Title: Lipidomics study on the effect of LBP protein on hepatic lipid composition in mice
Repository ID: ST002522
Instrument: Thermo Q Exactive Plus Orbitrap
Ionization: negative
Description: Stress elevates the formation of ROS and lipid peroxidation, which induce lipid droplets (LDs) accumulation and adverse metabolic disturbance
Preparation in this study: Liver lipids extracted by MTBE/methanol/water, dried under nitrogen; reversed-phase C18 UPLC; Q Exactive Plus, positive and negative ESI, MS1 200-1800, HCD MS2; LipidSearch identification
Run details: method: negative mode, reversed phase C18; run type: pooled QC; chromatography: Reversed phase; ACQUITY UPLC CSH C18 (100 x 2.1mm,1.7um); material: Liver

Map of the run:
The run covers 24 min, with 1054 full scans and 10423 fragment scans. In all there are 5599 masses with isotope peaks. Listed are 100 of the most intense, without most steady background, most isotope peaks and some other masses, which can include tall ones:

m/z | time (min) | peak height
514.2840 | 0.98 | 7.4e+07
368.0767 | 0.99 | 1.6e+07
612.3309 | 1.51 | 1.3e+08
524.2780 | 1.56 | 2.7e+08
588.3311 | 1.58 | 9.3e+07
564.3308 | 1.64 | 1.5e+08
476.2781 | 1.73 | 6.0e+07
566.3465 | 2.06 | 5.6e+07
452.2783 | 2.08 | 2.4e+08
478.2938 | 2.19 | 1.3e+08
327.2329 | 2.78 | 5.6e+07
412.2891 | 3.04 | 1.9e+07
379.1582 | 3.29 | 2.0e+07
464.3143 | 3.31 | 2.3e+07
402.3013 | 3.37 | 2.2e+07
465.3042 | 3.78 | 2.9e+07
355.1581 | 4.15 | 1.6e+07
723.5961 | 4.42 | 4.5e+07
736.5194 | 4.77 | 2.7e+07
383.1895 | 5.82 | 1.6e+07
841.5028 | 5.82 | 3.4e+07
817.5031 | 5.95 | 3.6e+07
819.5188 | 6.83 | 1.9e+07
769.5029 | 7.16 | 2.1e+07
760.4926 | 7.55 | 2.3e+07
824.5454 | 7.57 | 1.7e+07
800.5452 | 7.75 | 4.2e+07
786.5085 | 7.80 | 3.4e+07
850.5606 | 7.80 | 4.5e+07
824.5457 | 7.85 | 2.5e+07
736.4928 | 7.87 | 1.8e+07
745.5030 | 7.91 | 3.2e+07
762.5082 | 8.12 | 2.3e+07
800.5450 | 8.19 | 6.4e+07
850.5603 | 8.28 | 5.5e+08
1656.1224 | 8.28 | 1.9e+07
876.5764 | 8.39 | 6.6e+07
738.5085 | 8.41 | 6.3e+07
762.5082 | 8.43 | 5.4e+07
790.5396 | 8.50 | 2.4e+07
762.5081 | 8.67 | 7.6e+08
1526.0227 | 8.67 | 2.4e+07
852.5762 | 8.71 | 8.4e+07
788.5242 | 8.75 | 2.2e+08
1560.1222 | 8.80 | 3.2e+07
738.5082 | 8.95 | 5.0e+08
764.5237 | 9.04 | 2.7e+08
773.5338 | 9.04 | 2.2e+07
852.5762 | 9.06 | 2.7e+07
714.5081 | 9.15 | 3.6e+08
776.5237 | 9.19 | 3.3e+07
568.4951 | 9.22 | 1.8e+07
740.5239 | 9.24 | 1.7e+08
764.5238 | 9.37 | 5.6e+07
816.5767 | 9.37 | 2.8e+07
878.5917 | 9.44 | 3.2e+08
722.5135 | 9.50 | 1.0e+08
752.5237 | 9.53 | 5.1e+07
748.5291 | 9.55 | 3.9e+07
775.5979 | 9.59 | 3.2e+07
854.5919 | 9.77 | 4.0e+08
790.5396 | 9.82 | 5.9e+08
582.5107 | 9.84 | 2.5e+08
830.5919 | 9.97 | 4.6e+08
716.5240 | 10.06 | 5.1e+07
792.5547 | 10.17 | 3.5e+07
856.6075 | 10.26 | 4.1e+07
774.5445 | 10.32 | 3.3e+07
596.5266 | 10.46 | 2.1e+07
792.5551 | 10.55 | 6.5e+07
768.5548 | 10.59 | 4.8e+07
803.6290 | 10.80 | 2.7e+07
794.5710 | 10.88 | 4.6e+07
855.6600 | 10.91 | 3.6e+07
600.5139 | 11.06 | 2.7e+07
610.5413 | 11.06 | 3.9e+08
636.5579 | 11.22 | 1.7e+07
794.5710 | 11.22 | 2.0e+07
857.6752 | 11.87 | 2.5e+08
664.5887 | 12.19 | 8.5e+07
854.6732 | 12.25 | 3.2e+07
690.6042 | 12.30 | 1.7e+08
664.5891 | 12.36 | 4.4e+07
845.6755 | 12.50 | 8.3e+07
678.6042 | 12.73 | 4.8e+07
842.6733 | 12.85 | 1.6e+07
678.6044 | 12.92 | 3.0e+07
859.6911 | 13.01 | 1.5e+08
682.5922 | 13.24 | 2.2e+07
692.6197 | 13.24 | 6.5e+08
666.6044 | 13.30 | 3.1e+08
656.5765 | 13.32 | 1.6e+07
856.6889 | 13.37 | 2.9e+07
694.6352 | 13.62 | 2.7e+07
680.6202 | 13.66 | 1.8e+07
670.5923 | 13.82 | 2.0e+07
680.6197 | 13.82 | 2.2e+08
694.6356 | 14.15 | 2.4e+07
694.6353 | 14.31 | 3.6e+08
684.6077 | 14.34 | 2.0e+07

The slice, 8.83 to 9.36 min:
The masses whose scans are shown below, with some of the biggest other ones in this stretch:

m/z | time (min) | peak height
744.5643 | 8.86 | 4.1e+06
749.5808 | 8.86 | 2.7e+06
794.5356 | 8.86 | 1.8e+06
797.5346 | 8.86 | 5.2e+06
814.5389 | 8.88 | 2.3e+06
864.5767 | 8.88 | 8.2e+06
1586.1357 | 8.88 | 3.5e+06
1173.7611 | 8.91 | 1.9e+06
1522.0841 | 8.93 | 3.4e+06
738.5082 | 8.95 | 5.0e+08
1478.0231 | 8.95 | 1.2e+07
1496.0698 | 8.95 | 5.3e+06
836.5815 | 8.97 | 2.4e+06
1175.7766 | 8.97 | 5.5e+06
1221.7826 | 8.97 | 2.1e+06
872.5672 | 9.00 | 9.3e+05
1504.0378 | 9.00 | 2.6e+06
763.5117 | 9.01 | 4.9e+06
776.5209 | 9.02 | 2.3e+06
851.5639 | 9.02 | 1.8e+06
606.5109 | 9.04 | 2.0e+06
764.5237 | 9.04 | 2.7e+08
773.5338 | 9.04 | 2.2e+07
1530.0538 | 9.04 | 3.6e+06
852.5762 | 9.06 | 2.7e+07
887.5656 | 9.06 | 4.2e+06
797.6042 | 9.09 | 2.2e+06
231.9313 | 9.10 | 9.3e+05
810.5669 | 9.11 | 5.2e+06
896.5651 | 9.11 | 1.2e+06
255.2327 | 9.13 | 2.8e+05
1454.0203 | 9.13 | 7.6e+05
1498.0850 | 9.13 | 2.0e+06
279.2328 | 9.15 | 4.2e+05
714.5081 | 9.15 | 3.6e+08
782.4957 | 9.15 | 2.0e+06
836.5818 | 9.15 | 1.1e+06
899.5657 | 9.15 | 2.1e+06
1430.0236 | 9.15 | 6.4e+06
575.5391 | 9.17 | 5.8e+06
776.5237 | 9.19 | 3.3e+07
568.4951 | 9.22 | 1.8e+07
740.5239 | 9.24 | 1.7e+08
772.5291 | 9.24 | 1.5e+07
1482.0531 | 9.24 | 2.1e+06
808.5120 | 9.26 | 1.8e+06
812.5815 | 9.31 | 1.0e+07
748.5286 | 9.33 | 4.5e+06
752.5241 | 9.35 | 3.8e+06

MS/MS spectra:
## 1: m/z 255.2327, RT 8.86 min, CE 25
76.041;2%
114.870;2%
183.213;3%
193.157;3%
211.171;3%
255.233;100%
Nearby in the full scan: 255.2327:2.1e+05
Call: Ion formula probably C16H31O2-. Possibly formed in the source.

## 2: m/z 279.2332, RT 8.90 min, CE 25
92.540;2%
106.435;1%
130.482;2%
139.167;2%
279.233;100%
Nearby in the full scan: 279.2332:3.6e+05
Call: Ion formula probably C18H31O2-. A better scan would help confirm this.

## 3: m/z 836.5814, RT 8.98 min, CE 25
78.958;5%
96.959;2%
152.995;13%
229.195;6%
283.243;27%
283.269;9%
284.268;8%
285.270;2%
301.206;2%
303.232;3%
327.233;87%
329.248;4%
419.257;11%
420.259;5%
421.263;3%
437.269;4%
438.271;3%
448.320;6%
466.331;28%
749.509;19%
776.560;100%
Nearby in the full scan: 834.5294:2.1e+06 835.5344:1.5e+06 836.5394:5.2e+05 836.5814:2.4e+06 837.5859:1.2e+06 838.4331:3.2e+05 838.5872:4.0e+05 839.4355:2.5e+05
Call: Tentatively the lipid PC O-38:6 (C46H82NO7P, [M+HCOO]-).
Fragment ions: 776.560: C45H79NO7P- (loss of C2H4O2); 466.331: C23H49NO6P-; 437.269: C28H37O4-; 419.257: C21H40O6P-; 329.248: C22H33O2-; 327.233: C22H31O2-; 283.243: C21H31-; 229.195: C17H25-; 152.995: C3H6O5P-

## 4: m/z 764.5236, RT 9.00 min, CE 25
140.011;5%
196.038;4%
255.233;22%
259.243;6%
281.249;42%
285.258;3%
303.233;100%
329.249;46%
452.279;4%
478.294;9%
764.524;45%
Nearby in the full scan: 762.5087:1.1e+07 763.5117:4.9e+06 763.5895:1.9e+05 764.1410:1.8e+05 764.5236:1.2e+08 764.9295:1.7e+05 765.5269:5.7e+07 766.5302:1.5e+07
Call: phosphatidylethanolamine; PE 38:5; C43H76NO8P; [M-H]-.
Fragment ions: 764.524: C43H75NO8P- precursor; 478.294: C23H45NO7P-; 329.249: C22H33O2-; 303.233: C20H31O2-; 281.249: C18H33O2-; 259.243: C19H31-; 255.233: C16H31O2-; 140.011: C2H7NO4P-

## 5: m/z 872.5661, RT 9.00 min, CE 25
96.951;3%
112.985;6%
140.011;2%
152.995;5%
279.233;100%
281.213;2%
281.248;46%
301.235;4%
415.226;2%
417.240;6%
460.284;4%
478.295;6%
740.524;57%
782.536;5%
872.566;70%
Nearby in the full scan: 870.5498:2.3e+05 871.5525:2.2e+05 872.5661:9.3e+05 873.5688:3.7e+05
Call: Ion formula probably C46H83NO12P-. Class: Glycerophospholipids.
Fragment ions: 872.566: C46H83NO12P- precursor; 740.524: C41H75NO8P-; 478.295: C30H40NO4-; 460.284: C23H43NO6P-; 417.240: C21H38O6P-; 281.248: C18H33O2-; 279.233: C18H31O2-; 152.995: C3H6O5P-

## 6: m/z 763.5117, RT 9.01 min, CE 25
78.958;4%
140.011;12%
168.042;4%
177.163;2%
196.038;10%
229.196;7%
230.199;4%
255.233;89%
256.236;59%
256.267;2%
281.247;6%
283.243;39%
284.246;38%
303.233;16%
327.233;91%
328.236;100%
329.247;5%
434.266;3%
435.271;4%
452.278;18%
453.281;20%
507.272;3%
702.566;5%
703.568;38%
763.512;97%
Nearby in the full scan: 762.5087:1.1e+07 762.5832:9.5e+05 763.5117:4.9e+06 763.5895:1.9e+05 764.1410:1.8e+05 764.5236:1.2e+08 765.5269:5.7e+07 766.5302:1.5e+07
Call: Ion formula probably C43H73NO8P-. Class: Glycerophospholipids. The selected precursor is its M+1 isotope peak.

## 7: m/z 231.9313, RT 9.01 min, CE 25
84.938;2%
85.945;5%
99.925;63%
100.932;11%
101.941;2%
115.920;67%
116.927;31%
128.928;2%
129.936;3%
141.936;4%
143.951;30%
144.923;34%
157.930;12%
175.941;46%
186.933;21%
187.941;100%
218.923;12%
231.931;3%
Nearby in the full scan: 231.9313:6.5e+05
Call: Likely inorganic or metal-containing ion.

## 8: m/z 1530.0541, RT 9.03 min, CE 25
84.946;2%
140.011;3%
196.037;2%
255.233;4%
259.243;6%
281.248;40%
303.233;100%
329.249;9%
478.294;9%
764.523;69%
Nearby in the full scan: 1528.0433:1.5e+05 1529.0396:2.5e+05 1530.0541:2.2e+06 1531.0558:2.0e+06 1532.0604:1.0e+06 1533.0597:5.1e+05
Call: Appears at about the same time as scan 4, and together they fit one molecule, C43H76NO8P, as [M-H]- there and [2M-H]- here. That would make the ion C86H151N2O16P2-.
Fragment ions: 478.294: C23H45NO7P-; 303.233: C20H31O2-; 281.248: C18H33O2-; 259.243: C19H31-; 255.233: C16H31O2-

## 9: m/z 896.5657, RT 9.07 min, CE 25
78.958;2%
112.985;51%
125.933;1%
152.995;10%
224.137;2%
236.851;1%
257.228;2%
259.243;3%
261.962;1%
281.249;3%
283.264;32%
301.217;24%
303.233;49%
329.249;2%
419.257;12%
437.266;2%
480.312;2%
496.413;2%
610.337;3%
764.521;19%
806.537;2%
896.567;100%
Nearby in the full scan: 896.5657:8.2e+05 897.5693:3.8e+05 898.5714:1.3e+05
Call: Ion formula probably C48H83NO12P-. This ion alone may not settle the call.
Fragment ions: 896.567: C48H83NO12P- precursor; 764.521: C43H75NO8P-; 610.337: C28H53NO11P-; 480.312: C30H42NO4-; 437.266: C21H42O7P-; 419.257: C21H40O6P-; 303.233: C20H31O2-; 301.217: C20H29O2-; 283.264: C18H35O2-; 281.249: C18H33O2-; 259.243: C19H31-; 152.995: C3H6O5P-

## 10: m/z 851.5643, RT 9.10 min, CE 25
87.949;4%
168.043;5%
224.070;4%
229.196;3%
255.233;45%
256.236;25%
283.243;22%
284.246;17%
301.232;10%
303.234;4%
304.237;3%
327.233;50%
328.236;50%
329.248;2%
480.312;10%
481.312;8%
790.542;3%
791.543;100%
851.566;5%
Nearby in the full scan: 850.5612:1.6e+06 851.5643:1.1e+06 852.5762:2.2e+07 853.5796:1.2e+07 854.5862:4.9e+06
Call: Ion formula C47H81NO10P-; adduct and structure open. The selected precursor is its M+1 isotope peak.

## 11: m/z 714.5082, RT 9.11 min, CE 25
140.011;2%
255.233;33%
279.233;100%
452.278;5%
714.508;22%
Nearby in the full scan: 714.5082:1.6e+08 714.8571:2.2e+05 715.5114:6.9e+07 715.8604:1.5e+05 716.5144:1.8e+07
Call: Level 3: PE 16:0_18:2 | C39H74NO8P | [M-H]-.
Fragment ions: 714.508: C39H73NO8P- precursor; 452.278: C21H43NO7P-; 279.233: C18H31O2-; 255.233: C16H31O2-

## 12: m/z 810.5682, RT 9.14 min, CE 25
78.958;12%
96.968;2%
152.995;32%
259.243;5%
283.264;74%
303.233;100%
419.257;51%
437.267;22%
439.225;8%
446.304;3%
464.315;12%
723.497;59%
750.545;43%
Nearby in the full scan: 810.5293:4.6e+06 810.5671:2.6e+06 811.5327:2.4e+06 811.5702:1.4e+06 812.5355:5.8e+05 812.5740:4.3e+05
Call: C45H81NO9P-; most likely C44H80NO7P as [M+HCOO]-. No structure assigned. Class: Glycerophospholipids. A better scan would help confirm this. The spectrum may be mixed.
Fragment ions: 750.545: C43H77NO7P- (loss of C2H4O2); 723.497: C41H72O8P- (loss of C4H9NO); 464.315: C23H47NO6P-; 439.225: C23H36O6P-; 437.267: C21H42O7P-; 419.257: C21H40O6P-; 303.233: C20H31O2-; 283.264: C18H35O2-; 259.243: C19H31-; 152.995: C3H6O5P-

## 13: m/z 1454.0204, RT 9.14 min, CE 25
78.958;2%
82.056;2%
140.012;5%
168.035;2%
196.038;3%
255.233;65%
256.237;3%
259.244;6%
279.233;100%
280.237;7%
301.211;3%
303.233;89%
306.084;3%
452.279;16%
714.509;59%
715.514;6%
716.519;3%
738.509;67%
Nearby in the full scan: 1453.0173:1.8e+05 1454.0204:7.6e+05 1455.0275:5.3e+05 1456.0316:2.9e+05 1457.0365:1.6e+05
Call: Ion formula probably C80H147N2O16P2-.
Fragment ions: 452.279: C28H38NO4-; 303.233: C20H31O2-; 279.233: C18H31O2-; 259.244: C19H31-; 255.233: C16H31O2-; 140.012: C2H7NO4P-

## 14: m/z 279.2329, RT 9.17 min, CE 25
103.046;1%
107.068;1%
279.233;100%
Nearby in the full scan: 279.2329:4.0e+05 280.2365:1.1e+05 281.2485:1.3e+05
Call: Ion formula probably C18H31O2-. A better scan would help confirm this.

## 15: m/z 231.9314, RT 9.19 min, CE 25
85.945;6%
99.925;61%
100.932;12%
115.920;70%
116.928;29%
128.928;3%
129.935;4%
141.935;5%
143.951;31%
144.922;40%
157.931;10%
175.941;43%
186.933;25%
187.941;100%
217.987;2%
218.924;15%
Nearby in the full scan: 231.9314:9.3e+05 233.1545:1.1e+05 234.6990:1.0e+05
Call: Likely inorganic or metal-containing ion.

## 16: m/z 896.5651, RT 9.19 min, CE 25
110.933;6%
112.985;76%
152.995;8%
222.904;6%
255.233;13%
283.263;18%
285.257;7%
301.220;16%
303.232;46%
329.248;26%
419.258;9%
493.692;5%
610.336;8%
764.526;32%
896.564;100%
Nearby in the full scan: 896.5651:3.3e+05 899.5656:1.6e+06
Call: Ion formula C48H83NO12P-; adduct and structure open. This ion alone may not settle the call.

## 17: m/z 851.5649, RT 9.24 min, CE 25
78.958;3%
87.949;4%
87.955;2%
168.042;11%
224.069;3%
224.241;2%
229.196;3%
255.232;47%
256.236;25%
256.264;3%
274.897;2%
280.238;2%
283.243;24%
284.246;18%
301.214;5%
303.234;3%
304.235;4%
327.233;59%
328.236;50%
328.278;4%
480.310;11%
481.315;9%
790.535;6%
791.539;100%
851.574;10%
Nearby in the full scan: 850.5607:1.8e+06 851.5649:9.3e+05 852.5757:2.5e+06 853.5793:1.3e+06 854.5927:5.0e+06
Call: Ion formula C47H81NO10P-; adduct and structure open. The selected precursor is its M+1 isotope peak.

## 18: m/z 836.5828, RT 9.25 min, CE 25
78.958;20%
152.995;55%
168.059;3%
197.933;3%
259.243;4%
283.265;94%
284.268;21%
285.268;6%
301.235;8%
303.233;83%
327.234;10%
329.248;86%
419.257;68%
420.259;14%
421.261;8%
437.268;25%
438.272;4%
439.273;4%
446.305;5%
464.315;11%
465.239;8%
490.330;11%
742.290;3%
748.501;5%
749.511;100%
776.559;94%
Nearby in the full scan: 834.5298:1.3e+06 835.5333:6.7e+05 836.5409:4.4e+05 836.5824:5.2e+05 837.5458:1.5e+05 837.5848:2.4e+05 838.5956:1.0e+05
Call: Ion formula probably C47H83NO9P-.
Fragment ions: 776.559: C45H79NO7P- (loss of C2H4O2); 749.511: C43H74O8P- (loss of C4H9NO); 490.330: C25H49NO6P-; 465.239: C25H38O6P-; 464.315: C23H47NO6P-; 446.305: C23H45NO5P-; 437.268: C21H42O7P-; 419.257: C21H40O6P-; 329.248: C22H33O2-; 303.233: C20H31O2-; 283.265: C18H35O2-; 259.243: C19H31-; 152.995: C3H6O5P-

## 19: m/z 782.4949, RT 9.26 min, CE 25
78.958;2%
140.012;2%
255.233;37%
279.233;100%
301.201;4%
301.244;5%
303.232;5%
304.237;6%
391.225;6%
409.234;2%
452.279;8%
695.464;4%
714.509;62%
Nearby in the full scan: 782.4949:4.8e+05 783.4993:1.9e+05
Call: Comes out with scan 11, and together they fit one molecule, C39H74NO8P, as [M-H]- there and [M-H+HCOONa]- here. Tentatively the lipid PE 34:2 (C39H74NO8P, [M-H+HCOONa]-). This ion alone may not settle the call.
Fragment ions: 714.509: C39H73NO8P- (loss of CHNaO2); 452.279: C21H43NO7P-; 303.232: C20H31O2-; 279.233: C18H31O2-; 255.233: C16H31O2-

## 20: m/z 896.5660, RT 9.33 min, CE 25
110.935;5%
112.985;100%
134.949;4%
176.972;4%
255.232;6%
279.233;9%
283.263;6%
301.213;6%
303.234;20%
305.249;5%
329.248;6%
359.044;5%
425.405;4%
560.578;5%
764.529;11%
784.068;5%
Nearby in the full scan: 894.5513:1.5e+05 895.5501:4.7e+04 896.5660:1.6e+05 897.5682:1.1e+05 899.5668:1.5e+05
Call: Ion formula probably C48H83NO12P-. This ion alone may not settle the call. Much of the strong signal is not assigned to this ion.

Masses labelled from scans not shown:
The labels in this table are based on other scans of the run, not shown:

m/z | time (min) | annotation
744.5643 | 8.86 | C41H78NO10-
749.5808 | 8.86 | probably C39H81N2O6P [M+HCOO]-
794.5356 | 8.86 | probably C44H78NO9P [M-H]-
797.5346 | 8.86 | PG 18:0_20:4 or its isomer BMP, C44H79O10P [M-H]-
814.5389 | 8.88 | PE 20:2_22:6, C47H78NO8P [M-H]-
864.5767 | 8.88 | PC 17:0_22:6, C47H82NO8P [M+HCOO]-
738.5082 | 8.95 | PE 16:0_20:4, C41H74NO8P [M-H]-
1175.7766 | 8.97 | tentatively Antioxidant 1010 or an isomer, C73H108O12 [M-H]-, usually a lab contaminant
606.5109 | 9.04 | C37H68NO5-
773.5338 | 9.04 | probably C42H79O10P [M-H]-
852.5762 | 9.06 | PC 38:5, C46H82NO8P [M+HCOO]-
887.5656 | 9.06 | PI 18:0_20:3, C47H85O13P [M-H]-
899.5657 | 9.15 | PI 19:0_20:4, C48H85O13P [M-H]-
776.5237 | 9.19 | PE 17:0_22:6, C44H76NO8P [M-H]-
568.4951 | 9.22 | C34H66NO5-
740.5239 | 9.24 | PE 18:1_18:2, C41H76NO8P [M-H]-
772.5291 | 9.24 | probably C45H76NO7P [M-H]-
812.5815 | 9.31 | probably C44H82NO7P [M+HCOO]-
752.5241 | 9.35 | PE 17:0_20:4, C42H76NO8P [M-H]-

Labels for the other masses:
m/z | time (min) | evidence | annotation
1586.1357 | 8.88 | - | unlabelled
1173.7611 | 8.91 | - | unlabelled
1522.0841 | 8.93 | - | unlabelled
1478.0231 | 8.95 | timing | probably [2M-H]- of the molecule that gives 738.5082 (PE 16:0_20:4)
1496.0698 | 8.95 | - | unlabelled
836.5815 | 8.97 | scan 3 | tentatively PC O-38:6, C46H82NO7P [M+HCOO]-
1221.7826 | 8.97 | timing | probably [M+HCOO]- of the molecule that gives 1175.7766 (tentatively Antioxidant 1010 or an isomer), usually a lab contaminant
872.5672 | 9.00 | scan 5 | tentatively C46H83NO12P-
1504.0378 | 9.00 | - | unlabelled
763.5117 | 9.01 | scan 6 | perhaps an isotope peak of C43H73NO8P-
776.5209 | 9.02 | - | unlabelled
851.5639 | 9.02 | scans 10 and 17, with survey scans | probably an isotope peak of 850.5611
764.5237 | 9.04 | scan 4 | PE 38:5, C43H76NO8P [M-H]-
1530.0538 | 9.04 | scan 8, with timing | probably [2M-H]- of the molecule that gives 764.5237 (PE 38:5)
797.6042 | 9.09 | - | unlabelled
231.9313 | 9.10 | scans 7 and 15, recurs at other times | probably an inorganic or metal-containing ion (perhaps background, or a peak's tail)
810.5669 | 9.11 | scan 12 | probably C44H80NO7P [M+HCOO]- (the spectrum may be mixed)
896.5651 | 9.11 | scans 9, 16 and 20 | tentatively C48H83NO12P-
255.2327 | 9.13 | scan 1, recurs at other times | tentatively C16H31O2- (perhaps background, or a peak's tail)
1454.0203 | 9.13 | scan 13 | tentatively C80H147N2O16P2-
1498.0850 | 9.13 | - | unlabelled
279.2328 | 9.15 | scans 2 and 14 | tentatively C18H31O2-
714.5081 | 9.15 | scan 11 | PE 16:0_18:2, C39H74NO8P [M-H]-
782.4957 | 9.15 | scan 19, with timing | probably [M-H+HCOONa]- of the molecule that gives 714.5081 (PE 16:0_18:2)
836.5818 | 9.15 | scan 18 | tentatively C47H83NO9P-
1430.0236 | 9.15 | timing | probably [2M-H]- of the molecule that gives 714.5081 (PE 16:0_18:2)
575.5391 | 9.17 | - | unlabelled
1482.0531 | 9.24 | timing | probably [2M-H]- of the molecule that gives 740.5239 (PE 18:1_18:2)
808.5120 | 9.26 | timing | probably [M-H+HCOONa]- of the molecule that gives 740.5239 (PE 18:1_18:2)
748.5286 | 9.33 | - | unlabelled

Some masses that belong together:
- At 8.95 min, 2 masses probably come from one molecule, PE 16:0_20:4 (C41H74NO8P): 738.5082 [M-H]- and 1478.0231 [2M-H]-.
- At 8.97 min, 2 masses probably come from one molecule, tentatively Antioxidant 1010 or an isomer (C73H108O12), usually a lab contaminant: 1175.7766 [M-H]- and 1221.7826 [M+HCOO]-.
- At 9.04 min, 2 masses probably come from one molecule, PE 38:5 (C43H76NO8P): 764.5237 [M-H]- and 1530.0538 [2M-H]-.
- At 9.15 min, 3 masses probably come from one molecule, PE 16:0_18:2 (C39H74NO8P): 714.5081 [M-H]-, 782.4957 [M-H+HCOONa]- and 1430.0236 [2M-H]-.
- At 9.24 min, 3 masses probably come from one molecule, PE 18:1_18:2 (C41H76NO8P): 740.5239 [M-H]-, 808.5120 [M-H+HCOONa]- and 1482.0531 [2M-H]-.